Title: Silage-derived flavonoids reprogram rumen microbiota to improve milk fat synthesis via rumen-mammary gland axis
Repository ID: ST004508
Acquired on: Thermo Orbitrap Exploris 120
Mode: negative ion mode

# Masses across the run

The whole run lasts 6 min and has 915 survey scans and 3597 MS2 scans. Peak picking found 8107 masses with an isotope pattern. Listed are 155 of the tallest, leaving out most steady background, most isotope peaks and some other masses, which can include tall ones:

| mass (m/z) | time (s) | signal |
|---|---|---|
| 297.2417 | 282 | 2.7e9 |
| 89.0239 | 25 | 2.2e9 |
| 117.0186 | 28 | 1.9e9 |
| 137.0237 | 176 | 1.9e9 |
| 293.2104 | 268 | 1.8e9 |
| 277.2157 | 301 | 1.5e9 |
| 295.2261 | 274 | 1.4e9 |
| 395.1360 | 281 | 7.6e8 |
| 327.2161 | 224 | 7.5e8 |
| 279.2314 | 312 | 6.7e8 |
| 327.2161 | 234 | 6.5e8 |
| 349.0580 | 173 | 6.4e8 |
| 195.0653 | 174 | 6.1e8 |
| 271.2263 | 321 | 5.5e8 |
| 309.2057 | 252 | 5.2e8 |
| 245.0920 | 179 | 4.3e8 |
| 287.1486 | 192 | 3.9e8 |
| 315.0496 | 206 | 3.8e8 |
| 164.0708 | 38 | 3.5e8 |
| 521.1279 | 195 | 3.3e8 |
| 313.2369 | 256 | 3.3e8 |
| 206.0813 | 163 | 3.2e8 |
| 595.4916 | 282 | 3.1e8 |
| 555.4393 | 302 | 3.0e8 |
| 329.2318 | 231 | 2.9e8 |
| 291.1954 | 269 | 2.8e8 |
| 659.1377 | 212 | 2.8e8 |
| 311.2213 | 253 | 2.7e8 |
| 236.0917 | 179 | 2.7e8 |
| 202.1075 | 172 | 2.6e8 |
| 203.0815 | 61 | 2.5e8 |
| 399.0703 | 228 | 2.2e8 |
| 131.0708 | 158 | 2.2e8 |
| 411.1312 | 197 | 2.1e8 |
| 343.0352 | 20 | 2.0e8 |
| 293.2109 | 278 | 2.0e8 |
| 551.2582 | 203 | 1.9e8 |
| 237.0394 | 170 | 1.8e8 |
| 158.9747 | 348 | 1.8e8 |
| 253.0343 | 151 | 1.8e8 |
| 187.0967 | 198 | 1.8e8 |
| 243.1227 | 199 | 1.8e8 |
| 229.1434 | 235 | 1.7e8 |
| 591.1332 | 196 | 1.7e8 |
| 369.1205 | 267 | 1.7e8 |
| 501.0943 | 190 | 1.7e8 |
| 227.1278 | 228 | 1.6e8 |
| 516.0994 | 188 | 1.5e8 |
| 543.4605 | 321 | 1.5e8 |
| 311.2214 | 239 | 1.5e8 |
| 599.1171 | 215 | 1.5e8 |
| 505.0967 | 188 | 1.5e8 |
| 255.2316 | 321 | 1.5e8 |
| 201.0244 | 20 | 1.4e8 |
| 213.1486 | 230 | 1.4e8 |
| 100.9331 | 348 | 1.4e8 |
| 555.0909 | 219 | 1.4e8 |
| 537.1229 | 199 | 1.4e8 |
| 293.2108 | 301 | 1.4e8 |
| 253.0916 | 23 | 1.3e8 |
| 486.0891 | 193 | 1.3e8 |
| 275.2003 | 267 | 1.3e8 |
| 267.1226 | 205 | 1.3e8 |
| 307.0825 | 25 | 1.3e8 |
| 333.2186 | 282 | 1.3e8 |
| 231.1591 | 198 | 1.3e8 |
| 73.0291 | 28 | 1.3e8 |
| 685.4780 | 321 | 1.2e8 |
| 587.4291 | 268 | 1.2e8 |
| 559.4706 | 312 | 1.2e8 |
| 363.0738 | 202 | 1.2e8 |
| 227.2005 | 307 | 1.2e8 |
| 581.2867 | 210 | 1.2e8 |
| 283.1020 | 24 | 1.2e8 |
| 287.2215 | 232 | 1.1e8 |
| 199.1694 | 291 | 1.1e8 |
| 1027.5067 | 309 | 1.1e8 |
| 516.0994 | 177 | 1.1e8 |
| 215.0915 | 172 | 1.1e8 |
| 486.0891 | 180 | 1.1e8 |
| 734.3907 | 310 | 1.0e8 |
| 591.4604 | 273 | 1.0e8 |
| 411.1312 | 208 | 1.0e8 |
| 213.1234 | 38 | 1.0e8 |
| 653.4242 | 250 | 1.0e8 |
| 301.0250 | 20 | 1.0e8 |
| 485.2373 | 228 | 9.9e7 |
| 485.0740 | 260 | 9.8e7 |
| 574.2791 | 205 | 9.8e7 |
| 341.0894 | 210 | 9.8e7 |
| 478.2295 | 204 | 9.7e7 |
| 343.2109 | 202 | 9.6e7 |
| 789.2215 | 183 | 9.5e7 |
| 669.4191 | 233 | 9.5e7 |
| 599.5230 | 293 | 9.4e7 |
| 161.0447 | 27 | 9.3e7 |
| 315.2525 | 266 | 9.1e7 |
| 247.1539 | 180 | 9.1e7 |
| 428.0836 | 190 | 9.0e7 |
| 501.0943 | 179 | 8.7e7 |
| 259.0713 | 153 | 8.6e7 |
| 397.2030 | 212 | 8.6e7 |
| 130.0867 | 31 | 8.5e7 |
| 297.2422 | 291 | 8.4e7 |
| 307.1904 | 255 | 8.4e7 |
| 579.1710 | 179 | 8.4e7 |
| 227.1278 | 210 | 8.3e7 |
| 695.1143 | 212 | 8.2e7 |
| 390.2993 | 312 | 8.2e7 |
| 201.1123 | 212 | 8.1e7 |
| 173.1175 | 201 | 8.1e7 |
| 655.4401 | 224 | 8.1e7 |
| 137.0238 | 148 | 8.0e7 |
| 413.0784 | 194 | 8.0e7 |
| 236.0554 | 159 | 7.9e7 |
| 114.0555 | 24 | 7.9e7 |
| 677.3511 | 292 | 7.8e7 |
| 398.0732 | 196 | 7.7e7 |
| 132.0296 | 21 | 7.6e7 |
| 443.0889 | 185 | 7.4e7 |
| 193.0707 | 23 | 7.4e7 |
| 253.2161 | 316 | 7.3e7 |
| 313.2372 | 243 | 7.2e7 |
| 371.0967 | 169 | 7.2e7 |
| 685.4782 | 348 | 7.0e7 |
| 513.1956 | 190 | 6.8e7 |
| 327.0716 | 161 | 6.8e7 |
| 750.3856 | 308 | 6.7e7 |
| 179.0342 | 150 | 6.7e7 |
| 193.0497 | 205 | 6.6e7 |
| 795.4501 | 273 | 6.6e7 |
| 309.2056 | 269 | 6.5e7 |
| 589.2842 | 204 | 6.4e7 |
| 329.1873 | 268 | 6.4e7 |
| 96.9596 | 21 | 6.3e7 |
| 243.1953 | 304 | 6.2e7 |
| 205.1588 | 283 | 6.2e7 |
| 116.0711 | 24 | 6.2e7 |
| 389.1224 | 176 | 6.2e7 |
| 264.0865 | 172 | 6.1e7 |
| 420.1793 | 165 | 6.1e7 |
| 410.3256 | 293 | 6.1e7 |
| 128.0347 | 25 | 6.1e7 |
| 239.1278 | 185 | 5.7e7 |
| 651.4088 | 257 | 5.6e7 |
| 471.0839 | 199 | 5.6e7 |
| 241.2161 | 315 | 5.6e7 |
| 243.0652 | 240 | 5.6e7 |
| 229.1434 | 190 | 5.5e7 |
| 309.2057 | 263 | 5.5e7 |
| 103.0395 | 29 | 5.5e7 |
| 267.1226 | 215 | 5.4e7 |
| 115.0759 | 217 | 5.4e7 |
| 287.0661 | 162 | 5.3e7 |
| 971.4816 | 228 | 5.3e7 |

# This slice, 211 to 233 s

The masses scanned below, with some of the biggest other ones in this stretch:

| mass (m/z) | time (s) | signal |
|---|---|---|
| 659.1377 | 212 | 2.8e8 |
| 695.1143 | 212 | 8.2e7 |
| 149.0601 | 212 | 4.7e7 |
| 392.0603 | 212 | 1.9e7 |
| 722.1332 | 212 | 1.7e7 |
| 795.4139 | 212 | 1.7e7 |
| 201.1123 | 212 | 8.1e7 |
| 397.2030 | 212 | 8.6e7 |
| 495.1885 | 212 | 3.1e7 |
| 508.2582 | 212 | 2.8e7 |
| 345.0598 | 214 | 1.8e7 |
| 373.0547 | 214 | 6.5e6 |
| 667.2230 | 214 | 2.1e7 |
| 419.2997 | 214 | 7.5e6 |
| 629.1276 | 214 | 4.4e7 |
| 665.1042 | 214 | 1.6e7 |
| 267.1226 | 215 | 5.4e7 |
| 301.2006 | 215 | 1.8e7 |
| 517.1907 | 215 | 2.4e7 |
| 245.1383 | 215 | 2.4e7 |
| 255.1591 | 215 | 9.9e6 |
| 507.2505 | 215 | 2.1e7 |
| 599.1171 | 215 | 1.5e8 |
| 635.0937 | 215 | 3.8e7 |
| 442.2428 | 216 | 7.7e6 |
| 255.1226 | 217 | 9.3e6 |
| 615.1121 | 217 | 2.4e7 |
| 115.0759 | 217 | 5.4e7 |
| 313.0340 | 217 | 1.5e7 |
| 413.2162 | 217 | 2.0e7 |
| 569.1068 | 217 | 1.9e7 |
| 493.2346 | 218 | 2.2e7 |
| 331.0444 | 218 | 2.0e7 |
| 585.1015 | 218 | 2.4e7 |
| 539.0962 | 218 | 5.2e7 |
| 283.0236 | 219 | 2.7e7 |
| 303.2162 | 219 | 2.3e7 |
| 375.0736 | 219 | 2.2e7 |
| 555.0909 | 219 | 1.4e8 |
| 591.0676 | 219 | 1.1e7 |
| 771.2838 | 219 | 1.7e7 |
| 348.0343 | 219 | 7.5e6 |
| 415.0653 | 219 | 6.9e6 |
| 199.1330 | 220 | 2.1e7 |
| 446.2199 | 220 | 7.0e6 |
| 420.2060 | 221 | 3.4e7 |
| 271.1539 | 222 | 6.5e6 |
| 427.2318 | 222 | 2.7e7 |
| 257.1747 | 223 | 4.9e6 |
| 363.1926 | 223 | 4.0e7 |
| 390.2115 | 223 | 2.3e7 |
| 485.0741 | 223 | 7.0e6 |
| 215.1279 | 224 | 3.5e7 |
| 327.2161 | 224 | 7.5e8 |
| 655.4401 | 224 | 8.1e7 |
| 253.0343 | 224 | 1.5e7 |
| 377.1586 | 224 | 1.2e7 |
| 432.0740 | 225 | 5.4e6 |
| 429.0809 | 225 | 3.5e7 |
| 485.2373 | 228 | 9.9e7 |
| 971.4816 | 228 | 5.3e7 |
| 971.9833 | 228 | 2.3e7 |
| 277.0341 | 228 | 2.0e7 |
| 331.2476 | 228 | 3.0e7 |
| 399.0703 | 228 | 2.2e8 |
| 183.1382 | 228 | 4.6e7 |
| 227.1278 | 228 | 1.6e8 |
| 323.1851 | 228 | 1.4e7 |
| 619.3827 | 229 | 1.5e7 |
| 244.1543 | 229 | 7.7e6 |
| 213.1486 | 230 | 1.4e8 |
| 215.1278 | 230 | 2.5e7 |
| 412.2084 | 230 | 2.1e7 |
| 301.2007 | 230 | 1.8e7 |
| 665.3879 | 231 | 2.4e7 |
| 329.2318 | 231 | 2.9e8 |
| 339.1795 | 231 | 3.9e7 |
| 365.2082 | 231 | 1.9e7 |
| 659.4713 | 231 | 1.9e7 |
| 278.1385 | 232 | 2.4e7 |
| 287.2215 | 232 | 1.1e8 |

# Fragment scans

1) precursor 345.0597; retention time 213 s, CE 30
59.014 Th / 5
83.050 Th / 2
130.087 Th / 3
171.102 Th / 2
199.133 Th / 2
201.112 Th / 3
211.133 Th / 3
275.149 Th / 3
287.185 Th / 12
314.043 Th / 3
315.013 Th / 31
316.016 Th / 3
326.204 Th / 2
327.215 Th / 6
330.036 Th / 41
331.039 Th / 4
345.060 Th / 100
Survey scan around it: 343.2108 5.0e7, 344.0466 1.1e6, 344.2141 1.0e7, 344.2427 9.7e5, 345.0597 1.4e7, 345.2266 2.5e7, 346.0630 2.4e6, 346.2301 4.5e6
Ion formula C17H13O8-; adduct and structure open. Estimated probability 0.93.
Annotated peaks: 59.014: C2H3O2- | 83.050: C5H7O- | 330.036: C16H10O8-• | 345.060: C17H13O8- (precursor)

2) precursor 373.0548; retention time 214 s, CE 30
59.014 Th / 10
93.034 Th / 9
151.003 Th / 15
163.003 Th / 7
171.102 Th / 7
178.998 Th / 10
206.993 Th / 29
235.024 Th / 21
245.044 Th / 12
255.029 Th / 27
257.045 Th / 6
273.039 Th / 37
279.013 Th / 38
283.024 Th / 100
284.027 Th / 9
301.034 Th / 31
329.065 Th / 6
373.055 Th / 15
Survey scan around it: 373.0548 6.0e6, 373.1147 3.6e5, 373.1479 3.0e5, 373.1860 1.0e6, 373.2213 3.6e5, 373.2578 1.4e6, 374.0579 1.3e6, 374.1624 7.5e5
Likely formula C18H14O9 ([M-H]-, ion C18H13O9-). Estimated probability 0.99.
Annotated peaks: 59.014: C2H3O2- | 93.034: C6H5O- | 235.024: C11H7O6- | 245.044: C13H9O5- | 257.045: C14H9O5- | 273.039: C14H9O6- | 279.013: C12H7O8- loss of C6H6O | 301.034: C15H9O7- loss of C3H4O2 | 329.065: C17H13O7- loss of CO2 | 373.055: C18H13O9- (precursor)

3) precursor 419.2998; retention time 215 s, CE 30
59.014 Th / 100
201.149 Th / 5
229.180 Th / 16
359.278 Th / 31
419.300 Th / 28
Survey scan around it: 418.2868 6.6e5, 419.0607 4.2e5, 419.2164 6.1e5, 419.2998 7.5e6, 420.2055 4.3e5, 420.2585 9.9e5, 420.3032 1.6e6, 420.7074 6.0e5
Precursor ion composition C22H43O7-; no structure assigned.
Annotated peaks: 59.014: C2H3O2- | 201.149: C11H21O3- | 229.180: C13H25O3- | 359.278: C20H39O5- loss of C2H4O2 | 419.300: C22H43O7- (precursor)

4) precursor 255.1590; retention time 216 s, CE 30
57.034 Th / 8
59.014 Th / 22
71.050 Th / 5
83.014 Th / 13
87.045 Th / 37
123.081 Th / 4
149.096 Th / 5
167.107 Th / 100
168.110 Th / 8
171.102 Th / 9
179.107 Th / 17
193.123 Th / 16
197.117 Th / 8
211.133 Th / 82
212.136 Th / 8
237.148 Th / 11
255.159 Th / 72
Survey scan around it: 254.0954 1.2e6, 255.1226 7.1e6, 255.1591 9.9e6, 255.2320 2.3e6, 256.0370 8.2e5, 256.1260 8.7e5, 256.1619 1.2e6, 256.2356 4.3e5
Ion formula C14H23O4-; adduct and structure open. Estimated probability 1.00.
Annotated peaks: 57.034: C3H5O- | 59.014: C2H3O2- | 71.050: C4H7O- | 83.014: C4H3O2- | 87.045: C4H7O2- | 123.081: C8H11O- | 149.096: C10H13O- | 167.107: C10H15O2- loss of C4H8O2 | 171.102: C9H15O3- loss of C5H8O | 179.107: C11H15O2- loss of C3H8O2 | 193.123: C12H17O2- loss of C2H6O2 | 197.117: C11H17O3- loss of C3H6O | 211.133: C12H19O3- loss of C2H4O | 237.148: C14H21O3- loss of H2O | 255.159: C14H23O4- (precursor)

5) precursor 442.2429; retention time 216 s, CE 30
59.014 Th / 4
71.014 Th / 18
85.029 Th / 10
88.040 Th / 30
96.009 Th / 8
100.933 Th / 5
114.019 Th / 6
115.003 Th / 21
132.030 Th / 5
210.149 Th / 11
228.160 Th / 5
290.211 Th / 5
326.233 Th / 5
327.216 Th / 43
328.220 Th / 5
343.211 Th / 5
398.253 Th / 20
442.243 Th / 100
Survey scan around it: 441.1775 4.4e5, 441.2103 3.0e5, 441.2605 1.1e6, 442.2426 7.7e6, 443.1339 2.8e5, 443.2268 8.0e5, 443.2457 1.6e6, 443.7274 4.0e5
Likely formula C22H37NO8 ([M-H]-, ion C22H36NO8-). Estimated probability 0.99. Likely class: Carboxylic acids and derivatives.
Annotated peaks: 59.014: C2H3O2- | 71.014: C3H3O2- | 85.029: C4H5O2- | 88.040: C3H6NO2- | 96.009: C4H2NO2- | 114.019: C4H4NO3- | 115.003: C4H3O4- | 132.030: C4H6NO4- | 210.149: C12H20NO2- | 228.160: C12H22NO3- | 290.211: C18H28NO2- | 326.233: C18H32NO4- | 327.216: C18H31O5- | 343.211: C18H31O6- loss of C4H5NO2 | 398.253: C21H36NO6- loss of CO2 | 442.243: C22H36NO8- (precursor)

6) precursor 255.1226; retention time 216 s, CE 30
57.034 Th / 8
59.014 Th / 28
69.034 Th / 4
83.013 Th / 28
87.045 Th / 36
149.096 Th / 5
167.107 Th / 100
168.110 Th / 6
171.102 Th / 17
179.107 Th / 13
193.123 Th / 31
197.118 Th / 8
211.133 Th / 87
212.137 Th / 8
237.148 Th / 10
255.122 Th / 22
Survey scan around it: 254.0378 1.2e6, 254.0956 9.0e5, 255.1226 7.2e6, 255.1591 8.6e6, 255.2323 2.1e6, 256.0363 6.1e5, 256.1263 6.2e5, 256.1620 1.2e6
Ion formula C13H19O5-; adduct and structure open. Estimated probability 1.00.
Annotated peaks: 57.034: C3H5O- | 59.014: C2H3O2- | 69.034: C4H5O- | 83.013: C4H3O2- | 87.045: C4H7O2- | 149.096: C10H13O- | 167.107: C10H15O2- loss of C3H4O3 | 171.102: C9H15O3- loss of C4H4O2 | 179.107: C11H15O2- loss of C2H4O3 | 193.123: C12H17O2- loss of CH2O3 | 197.118: C11H17O3- loss of C2H2O2 | 211.133: C12H19O3- loss of CO2 | 255.122: C13H19O5- (precursor)

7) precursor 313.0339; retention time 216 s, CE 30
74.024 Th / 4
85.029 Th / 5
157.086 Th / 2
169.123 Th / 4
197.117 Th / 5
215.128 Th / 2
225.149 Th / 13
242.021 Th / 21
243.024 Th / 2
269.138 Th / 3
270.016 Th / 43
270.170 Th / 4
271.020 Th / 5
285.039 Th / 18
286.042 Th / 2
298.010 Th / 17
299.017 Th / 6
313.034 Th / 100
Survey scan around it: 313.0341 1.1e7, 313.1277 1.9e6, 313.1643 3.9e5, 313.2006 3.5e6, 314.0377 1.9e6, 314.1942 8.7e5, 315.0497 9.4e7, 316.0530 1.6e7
Likely formula C16H10O7 ([M-H]-, ion C16H9O7-). Estimated probability 0.99.
Annotated peaks: 285.039: C15H9O6- loss of CO | 313.034: C16H9O7- (precursor)

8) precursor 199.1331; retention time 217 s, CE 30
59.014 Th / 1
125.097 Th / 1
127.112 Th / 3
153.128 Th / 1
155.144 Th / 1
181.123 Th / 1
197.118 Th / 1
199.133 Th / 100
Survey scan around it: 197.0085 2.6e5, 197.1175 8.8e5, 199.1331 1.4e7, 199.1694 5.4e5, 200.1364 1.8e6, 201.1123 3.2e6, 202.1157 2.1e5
Ion formula C11H19O3-; adduct and structure open. Estimated probability 1.00.
Annotated peaks: 59.014: C2H3O2- | 125.097: C8H13O- loss of C3H6O2 | 127.112: C8H15O- loss of C3H4O2 | 153.128: C10H17O- loss of CH2O2 | 155.144: C10H19O- loss of CO2 | 181.123: C11H17O2- loss of H2O | 199.133: C11H19O3- (precursor)

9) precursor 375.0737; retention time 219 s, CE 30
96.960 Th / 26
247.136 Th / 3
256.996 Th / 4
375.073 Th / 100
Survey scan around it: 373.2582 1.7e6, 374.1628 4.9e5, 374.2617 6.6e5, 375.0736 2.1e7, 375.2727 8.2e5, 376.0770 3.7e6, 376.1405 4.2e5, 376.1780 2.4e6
Best ion formula, uncertain: C15H19O9S-. Estimated probability 0.73.
Annotated peaks: 96.960: HO4S- | 256.996: C6H9O9S- | 375.073: C15H19O9S- (precursor)

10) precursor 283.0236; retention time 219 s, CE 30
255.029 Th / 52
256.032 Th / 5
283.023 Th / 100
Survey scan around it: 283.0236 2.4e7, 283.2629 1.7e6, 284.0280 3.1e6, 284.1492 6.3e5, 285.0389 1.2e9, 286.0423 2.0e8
Likely formula C15H8O6 ([M-H]-, ion C15H7O6-). Estimated probability 0.99.

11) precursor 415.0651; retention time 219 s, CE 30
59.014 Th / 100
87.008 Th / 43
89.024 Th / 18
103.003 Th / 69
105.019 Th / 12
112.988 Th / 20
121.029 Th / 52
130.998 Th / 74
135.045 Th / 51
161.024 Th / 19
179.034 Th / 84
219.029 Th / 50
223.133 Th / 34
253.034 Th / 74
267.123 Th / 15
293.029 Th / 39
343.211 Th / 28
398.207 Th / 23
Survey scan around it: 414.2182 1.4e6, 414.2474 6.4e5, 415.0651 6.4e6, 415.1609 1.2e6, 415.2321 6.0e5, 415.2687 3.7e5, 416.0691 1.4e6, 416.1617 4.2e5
Likely formula C20H16O10 ([M-H]-, ion C20H15O10-). Estimated probability 1.00.
Ranked candidates for C20H16O10 [M-H]-: 20% O=C(C=Cc1ccc(O)c(O)c1)OC(C(=O)O)C(OC(=O)c1ccccc1)C(=O)O (in silico) | 80% not listed
Annotated peaks: 59.014: C2H3O2- | 87.008: C3H3O3- | 89.024: C3H5O3- | 103.003: C3H3O4- | 105.019: C3H5O4- | 112.988: C4HO4- | 121.029: C7H5O2- | 130.998: C4H3O5- | 135.045: C8H7O2- | 161.024: C9H5O3- | 179.034: C9H7O4- | 219.029: C11H7O5- | 253.034: C11H9O7- | 293.029: C13H9O8-

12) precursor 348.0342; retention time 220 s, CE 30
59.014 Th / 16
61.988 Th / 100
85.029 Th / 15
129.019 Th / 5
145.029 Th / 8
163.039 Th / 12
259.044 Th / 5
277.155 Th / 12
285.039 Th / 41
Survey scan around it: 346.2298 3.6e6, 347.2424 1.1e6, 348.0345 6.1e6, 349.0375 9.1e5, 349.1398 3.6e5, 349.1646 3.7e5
Level 4: C15H10NO9-.
Annotated peaks: 59.014: C2H3O2- | 129.019: C5H5O4- | 145.029: C9H5O2- | 163.039: C9H7O3-

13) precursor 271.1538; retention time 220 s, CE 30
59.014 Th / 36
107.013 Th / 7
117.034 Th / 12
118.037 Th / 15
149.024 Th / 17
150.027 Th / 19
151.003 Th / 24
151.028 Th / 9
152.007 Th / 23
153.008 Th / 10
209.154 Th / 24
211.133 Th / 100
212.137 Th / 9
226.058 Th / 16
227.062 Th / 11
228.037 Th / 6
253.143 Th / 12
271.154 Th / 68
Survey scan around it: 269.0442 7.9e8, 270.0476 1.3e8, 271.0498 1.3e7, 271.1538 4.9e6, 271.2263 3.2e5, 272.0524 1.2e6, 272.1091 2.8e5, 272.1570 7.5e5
Ion formula C14H23O5-; adduct and structure open. Estimated probability 0.99.
Annotated peaks: 59.014: C2H3O2- | 117.034: C8H5O- | 149.024: C8H5O3- | 209.154: C13H21O2- loss of CH2O3 | 211.133: C12H19O3- loss of C2H4O2 | 253.143: C14H21O4- loss of H2O | 271.154: C14H23O5- (precursor)

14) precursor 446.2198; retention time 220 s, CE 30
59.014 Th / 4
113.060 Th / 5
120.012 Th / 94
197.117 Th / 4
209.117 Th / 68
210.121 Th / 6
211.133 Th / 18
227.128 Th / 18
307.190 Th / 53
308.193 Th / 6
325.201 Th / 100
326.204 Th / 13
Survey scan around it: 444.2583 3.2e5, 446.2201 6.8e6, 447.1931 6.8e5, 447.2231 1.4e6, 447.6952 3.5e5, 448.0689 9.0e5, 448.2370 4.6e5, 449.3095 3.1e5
Ion formula C21H36NO7S-; adduct and structure open. Estimated probability 0.99.
Annotated peaks: 59.014: C2H3O2- | 113.060: C6H9O2- | 120.012: C3H6NO2S- | 197.117: C11H17O3- | 209.117: C12H17O3- | 211.133: C12H19O3- | 227.128: C12H19O4- | 307.190: C18H27O4- | 325.201: C18H29O5-

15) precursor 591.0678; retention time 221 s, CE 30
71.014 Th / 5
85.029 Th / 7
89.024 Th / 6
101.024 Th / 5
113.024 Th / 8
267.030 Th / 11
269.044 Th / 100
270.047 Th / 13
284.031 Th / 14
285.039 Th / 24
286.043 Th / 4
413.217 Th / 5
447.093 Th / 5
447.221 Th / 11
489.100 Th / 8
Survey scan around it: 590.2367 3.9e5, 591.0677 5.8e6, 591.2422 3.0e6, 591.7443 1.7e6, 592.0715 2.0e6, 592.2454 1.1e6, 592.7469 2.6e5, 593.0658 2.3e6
Best ion formula, uncertain: C30H20ClO11-. This ion alone may not settle the call. Estimated probability 0.72.
Annotated peaks: 71.014: C3H3O2- | 85.029: C4H5O2- | 89.024: C3H5O3- | 101.024: C4H5O3- | 113.024: C5H5O3- | 269.044: C15H9O5- | 284.031: C15H8O6-• | 285.039: C15H9O6-

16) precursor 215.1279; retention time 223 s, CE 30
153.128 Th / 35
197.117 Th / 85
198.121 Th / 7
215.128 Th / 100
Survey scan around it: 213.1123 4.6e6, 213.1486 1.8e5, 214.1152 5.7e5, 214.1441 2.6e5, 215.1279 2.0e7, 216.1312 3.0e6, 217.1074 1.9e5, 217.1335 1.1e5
Ion formula C11H19O4-; adduct and structure open. Estimated probability 1.00.
Annotated peaks: 153.128: C10H17O- loss of CH2O3 | 197.117: C11H17O3- loss of H2O | 215.128: C11H19O4- (precursor)

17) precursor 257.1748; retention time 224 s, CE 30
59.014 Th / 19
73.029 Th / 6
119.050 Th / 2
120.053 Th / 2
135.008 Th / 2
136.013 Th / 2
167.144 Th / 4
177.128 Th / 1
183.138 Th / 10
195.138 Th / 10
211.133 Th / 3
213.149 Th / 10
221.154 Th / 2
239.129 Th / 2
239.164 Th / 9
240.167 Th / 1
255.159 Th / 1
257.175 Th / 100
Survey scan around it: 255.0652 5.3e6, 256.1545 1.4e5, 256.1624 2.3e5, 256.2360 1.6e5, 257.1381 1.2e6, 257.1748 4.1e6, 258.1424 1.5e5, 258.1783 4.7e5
Ion formula C14H25O4-; adduct and structure open. Estimated probability 1.00. Likely class: Fatty Acyls.
Annotated peaks: 59.014: C2H3O2- | 73.029: C3H5O2- | 119.050: C8H7O- | 167.144: C11H19O- loss of C3H6O3 | 177.128: C12H17O- | 183.138: C11H19O2- loss of C3H6O2 | 195.138: C12H19O2- loss of C2H6O2 | 211.133: C12H19O3- loss of C2H6O | 213.149: C12H21O3- loss of C2H4O | 221.154: C14H21O2- loss of 2 H2O | 239.164: C14H23O3- loss of H2O | 257.175: C14H25O4- (precursor)

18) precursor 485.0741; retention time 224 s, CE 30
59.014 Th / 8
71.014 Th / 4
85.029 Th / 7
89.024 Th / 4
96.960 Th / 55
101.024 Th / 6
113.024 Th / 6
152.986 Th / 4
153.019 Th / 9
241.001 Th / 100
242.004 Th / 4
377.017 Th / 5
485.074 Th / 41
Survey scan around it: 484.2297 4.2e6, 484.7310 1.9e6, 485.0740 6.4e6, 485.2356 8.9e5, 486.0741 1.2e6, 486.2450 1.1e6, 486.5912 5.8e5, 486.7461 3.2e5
Likely formula C20H22O12S ([M-H]-, ion C20H21O12S-). Estimated probability 0.97.
Annotated peaks: 59.014: C2H3O2- | 71.014: C3H3O2- | 85.029: C4H5O2- | 89.024: C3H5O3- | 96.960: HO4S- | 101.024: C4H5O3- | 113.024: C5H5O3- | 152.986: C3H5O5S- | 153.019: C7H5O4- | 241.001: C6H9O8S- | 377.017: C13H13O11S- | 485.074: C20H21O12S- (precursor)

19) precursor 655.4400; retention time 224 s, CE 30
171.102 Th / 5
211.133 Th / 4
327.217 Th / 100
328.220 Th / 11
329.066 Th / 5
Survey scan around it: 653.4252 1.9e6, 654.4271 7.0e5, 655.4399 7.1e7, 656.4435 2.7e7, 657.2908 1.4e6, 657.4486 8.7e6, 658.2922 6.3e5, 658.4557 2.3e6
Ion formula C36H63O10-; adduct and structure open. Estimated probability 1.00. Likely class: Fatty Acyls.
Annotated peaks: 171.102: C9H15O3- | 211.133: C12H19O3- | 327.217: C18H31O5-

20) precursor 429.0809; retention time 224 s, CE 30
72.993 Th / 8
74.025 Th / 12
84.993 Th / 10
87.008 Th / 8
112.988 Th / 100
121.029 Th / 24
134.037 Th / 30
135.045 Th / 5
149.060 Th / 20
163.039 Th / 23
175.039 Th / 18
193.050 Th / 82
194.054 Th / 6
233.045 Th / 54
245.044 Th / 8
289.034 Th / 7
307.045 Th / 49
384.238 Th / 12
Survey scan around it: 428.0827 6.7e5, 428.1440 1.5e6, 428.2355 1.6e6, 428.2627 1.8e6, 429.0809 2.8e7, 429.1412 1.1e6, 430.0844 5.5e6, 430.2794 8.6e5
Likely formula C21H18O10 ([M-H]-, ion C21H17O10-). Estimated probability 1.00. Likely class: Cinnamic acids and derivatives.
Annotated peaks: 72.993: C2HO3- | 84.993: C3HO3- | 87.008: C3H3O3- | 112.988: C4HO4- | 121.029: C7H5O2- | 134.037: C8H6O2-• | 135.045: C8H7O2- | 149.060: C9H9O2- | 163.039: C9H7O3- | 175.039: C10H7O3- | 193.050: C10H9O4- | 233.045: C12H9O5- | 245.044: C13H9O5- | 289.034: C14H9O7- | 307.045: C14H11O8-

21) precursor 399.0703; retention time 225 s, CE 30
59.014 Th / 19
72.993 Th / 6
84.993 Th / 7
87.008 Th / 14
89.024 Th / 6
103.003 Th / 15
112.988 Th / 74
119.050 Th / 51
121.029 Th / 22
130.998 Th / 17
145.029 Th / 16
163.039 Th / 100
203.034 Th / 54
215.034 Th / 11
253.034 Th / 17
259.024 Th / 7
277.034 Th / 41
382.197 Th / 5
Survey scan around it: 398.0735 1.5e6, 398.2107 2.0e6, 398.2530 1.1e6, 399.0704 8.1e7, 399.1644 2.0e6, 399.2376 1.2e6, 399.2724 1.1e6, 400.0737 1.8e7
Ion formula C20H15O9-; adduct and structure open. Estimated probability 1.00.
Annotated peaks: 59.014: C2H3O2- | 72.993: C2HO3- | 84.993: C3HO3- | 87.008: C3H3O3- | 89.024: C3H5O3- | 103.003: C3H3O4- | 112.988: C4HO4- | 119.050: C8H7O- | 121.029: C7H5O2- | 130.998: C4H3O5- | 145.029: C9H5O2- | 163.039: C9H7O3- | 203.034: C11H7O4- | 215.034: C12H7O4- | 253.034: C11H9O7- | 259.024: C13H7O6- | 277.034: C13H9O7-

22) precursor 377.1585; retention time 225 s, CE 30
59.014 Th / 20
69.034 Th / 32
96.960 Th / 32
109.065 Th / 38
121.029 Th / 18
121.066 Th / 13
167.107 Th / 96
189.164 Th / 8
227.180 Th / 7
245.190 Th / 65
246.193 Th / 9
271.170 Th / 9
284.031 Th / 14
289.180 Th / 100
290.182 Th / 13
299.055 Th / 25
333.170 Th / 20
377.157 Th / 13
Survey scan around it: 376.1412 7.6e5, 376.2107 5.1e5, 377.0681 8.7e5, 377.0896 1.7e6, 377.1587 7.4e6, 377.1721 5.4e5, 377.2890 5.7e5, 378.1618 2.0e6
Likely formula C20H26O7 ([M-H]-, ion C20H25O7-). Estimated probability 0.99.
Annotated peaks: 59.014: C2H3O2- | 69.034: C4H5O- | 109.065: C7H9O- | 121.029: C7H5O2- | 121.066: C8H9O- | 167.107: C10H15O2- | 189.164: C14H21- | 227.180: C17H23- | 245.190: C17H25O- | 271.170: C18H23O2- | 289.180: C18H25O3- loss of C2O4 | 333.170: C19H25O5- loss of CO2 | 377.157: C20H25O7- (precursor)

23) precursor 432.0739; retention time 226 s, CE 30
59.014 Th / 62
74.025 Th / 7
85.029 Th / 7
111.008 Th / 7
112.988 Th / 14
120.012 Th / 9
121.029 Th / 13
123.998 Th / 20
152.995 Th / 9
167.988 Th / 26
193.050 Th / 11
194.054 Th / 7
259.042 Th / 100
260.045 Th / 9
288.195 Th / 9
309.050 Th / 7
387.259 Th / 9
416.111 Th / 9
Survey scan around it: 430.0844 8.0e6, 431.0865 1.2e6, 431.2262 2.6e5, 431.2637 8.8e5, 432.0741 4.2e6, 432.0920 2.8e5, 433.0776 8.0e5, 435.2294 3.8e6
Low-mass fragments fit 111.008 C5H3O3-, 85.029 C4H5O2-, 74.025 C2H4NO2-, 59.014 C2H3O2-. No formula scored well. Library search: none.

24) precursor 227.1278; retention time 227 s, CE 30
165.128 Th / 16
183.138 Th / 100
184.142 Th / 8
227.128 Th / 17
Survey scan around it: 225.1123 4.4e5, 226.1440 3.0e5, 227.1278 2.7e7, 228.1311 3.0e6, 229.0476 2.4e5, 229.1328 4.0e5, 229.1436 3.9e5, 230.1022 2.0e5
Ion formula C12H19O4-; adduct and structure open. Estimated probability 1.00.
Annotated peaks: 165.128: C11H17O- loss of CH2O3 | 183.138: C11H19O2- loss of CO2 | 227.128: C12H19O4- (precursor)

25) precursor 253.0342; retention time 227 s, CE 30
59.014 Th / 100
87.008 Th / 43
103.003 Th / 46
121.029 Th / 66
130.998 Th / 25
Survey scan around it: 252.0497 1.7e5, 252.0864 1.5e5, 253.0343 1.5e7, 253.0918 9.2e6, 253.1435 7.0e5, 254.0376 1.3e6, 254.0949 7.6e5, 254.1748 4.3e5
Ion formula C11H9O7-; adduct and structure open. Estimated probability 1.00.
Annotated peaks: 59.014: C2H3O2- | 87.008: C3H3O3- | 103.003: C3H3O4- | 121.029: C7H5O2- | 130.998: C4H3O5-

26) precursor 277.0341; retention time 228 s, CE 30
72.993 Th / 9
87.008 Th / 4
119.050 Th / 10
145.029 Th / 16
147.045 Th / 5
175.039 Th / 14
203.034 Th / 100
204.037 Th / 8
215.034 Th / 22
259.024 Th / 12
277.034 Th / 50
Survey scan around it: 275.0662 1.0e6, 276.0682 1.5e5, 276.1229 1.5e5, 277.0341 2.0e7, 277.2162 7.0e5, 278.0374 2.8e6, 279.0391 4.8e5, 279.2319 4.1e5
Appears at about the same time as scan 21, whose fragments include this mass, so it may be a piece formed before the scan. Going by this scan only: Ion formula C13H9O7-; adduct and structure open. May be an in-source fragment. Estimated probability 1.00.
Annotated peaks: 72.993: C2HO3- | 87.008: C3H3O3- | 145.029: C9H5O2- | 147.045: C9H7O2- | 175.039: C10H7O3- | 203.034: C11H7O4- loss of C2H2O3 | 215.034: C12H7O4- loss of CH2O3 | 259.024: C13H7O6- loss of H2O | 277.034: C13H9O7- (precursor)

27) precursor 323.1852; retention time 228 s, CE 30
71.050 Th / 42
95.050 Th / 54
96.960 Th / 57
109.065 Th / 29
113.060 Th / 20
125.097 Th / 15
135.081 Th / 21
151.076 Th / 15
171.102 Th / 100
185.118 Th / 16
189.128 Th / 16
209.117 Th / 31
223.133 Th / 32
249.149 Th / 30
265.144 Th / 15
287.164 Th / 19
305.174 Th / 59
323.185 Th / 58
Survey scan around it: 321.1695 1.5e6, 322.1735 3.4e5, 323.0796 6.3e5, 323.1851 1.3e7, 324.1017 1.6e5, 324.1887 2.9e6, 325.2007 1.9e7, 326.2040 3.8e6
Ion formula C18H27O5-; adduct and structure open. Estimated probability 1.00.
Annotated peaks: 71.050: C4H7O- | 95.050: C6H7O- | 109.065: C7H9O- | 113.060: C6H9O2- | 125.097: C8H13O- | 135.081: C9H11O- | 151.076: C9H11O2- | 171.102: C9H15O3- | 185.118: C10H17O3- | 189.128: C13H17O- | 209.117: C12H17O3- | 223.133: C13H19O3- | 249.149: C15H21O3- loss of C3H6O2 | 265.144: C15H21O4- loss of C3H6O | 287.164: C18H23O3- loss of 2 H2O | 305.174: C18H25O4- loss of H2O | 323.185: C18H27O5- (precursor)

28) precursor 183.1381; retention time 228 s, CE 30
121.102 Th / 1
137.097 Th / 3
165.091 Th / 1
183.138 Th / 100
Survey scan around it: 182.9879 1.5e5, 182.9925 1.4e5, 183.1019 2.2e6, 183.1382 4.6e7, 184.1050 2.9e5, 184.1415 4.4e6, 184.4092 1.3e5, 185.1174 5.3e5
Elutes with scan 24, whose fragments include this mass, so it may be a piece formed before the scan. Going by this scan only: Likely formula C11H20O2 ([M-H]-, ion C11H19O2-). Estimated probability 0.98.
Annotated peaks: 121.102: C9H13- loss of C2H6O2 | 137.097: C9H13O- loss of C2H6O | 183.138: C11H19O2- (precursor)

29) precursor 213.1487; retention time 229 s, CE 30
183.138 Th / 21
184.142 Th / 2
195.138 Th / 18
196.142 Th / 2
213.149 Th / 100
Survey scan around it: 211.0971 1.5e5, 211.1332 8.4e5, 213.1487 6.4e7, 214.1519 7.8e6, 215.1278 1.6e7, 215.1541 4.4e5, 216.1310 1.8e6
Likely formula C12H22O3 ([M-H]-, ion C12H21O3-). Estimated probability 1.00.
Annotated peaks: 183.138: C11H19O2- loss of CH2O | 195.138: C12H19O2- loss of H2O | 213.149: C12H21O3- (precursor)

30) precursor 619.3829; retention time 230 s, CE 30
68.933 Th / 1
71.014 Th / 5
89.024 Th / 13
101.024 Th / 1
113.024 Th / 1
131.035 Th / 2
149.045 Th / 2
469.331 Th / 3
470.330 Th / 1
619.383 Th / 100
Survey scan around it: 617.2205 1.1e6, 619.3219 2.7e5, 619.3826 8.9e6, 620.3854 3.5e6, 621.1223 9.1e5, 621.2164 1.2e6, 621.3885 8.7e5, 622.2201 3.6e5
Likely formula C35H56O9 ([M-H]-, ion C35H55O9-). Estimated probability 0.93.
Annotated peaks: 71.014: C3H3O2- | 89.024: C3H5O3- | 101.024: C4H5O3- | 113.024: C5H5O3- | 131.035: C5H7O4- | 149.045: C5H9O5- | 469.331: C30H45O4- | 619.383: C35H55O9- (precursor)

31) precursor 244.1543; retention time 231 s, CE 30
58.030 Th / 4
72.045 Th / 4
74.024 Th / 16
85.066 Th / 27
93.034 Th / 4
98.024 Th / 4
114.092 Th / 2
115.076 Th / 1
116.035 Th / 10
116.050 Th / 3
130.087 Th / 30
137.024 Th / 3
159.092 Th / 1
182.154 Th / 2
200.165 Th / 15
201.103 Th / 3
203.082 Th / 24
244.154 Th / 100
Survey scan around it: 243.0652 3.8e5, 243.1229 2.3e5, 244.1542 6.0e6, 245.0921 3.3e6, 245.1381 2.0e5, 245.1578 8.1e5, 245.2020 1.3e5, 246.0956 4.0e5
Likely formula C12H23NO4 ([M-H]-, ion C12H22NO4-). Estimated probability 1.00. Likely class: Carboxylic acids and derivatives.
Annotated peaks: 58.030: C2H4NO- | 72.045: C3H6NO- | 74.024: C2H4NO2- | 85.066: C5H9O- | 93.034: C6H5O- | 98.024: C4H4NO2- | 114.092: C6H12NO- | 115.076: C6H11O2- | 116.035: C4H6NO3- | 116.050: C8H6N- | 130.087: C6H12NO2- | 182.154: C11H20NO- loss of CH2O3 | 200.165: C11H22NO2- loss of CO2 | 244.154: C12H22NO4- (precursor)

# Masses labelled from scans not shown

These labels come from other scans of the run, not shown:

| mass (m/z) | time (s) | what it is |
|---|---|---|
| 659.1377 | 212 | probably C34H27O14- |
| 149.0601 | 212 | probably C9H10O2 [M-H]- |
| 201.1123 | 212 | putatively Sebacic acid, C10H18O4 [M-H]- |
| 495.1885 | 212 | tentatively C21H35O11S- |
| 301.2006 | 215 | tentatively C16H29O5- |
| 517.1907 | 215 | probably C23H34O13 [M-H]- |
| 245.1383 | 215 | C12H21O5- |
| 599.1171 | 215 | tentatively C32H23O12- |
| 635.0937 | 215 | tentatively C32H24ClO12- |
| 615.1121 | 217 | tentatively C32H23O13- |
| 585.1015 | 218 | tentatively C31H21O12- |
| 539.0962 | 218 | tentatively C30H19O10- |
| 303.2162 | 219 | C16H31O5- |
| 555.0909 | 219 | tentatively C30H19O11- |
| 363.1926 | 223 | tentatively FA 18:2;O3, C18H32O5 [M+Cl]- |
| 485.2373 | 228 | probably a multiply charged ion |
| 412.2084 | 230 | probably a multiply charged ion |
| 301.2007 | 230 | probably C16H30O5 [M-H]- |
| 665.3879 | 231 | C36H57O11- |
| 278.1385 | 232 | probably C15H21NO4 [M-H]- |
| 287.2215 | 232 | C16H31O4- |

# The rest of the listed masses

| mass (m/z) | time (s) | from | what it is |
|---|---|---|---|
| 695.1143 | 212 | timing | probably [M+Cl]- of the molecule that gives 659.1377 (C34H28O14) |
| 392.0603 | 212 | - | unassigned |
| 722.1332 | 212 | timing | probably [M+NO3]- of the molecule that gives 659.1377 (C34H28O14) |
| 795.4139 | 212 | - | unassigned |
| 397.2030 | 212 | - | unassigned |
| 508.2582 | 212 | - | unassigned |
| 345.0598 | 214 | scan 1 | C17H13O8- |
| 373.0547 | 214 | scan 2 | probably C18H14O9 [M-H]- |
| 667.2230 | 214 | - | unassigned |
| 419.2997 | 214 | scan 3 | C22H43O7- |
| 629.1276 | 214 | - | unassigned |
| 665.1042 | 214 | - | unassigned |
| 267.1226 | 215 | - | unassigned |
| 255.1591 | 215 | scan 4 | C14H23O4- |
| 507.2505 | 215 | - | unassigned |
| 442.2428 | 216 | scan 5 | probably C22H37NO8 [M-H]- |
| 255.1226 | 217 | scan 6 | C13H19O5- |
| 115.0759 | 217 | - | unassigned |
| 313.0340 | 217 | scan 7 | probably C16H10O7 [M-H]- |
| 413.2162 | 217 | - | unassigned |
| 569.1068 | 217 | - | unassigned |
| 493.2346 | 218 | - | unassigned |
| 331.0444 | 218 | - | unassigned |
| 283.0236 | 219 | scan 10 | probably C15H8O6 [M-H]- |
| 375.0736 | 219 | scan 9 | tentatively C15H19O9S- |
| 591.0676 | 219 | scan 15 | tentatively C30H20ClO11- |
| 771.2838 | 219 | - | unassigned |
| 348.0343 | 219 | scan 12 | C15H10NO9- |
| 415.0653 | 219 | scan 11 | probably C20H16O10 [M-H]- |
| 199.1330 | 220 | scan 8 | C11H19O3- |
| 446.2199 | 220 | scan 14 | C21H36NO7S- |
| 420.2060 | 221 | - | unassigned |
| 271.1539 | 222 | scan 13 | C14H23O5- |
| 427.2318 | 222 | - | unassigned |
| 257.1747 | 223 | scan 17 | C14H25O4- |
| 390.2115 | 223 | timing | probably [M+NO3]- of the molecule that gives 363.1926 (tentatively FA 18:2;O3) |
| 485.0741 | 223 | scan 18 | probably C20H22O12S [M-H]- |
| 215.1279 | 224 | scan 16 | C11H19O4- |
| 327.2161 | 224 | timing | probably [M-H]- of the molecule that gives 363.1926 (tentatively FA 18:2;O3) |
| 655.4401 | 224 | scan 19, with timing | probably [2M-H]- of the molecule that gives 363.1926 (tentatively FA 18:2;O3) |
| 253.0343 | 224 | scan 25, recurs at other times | C11H9O7- (perhaps background, or a peak's tail) |
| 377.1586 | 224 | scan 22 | probably C20H26O7 [M-H]- |
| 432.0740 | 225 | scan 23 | unassigned |
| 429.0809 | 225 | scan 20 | probably C21H18O10 [M-H]- |
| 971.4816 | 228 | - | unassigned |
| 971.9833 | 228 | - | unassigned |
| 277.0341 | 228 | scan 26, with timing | C13H9O7-, probably an in-source fragment of the molecule that gives 399.0703 (C20H15O9-) |
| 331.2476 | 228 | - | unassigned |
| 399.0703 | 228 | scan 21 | C20H15O9- |
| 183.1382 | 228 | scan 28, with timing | C11H19O2-, probably an in-source fragment of the molecule that gives 227.1278 (C12H19O4-) |
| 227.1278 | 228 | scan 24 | C12H19O4- |
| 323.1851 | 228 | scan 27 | C18H27O5- |
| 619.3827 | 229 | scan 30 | probably C35H56O9 [M-H]- |
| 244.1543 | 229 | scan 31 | probably C12H23NO4 [M-H]- |
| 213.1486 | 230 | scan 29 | probably C12H22O3 [M-H]- |
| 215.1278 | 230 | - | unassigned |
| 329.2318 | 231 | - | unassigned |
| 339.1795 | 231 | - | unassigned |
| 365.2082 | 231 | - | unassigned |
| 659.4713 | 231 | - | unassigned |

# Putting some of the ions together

- At 212 s, 3 masses probably come from one molecule, C34H28O14: 659.1377 [M-H]-, 695.1143 [M+Cl]- and 722.1332 [M+NO3]-.
- At 223 s, 4 masses probably come from one molecule, tentatively FA 18:2;O3 (C18H32O5): 363.1926 [M+Cl]-, 327.2161 [M-H]-, 390.2115 [M+NO3]- and 655.4401 [2M-H]-.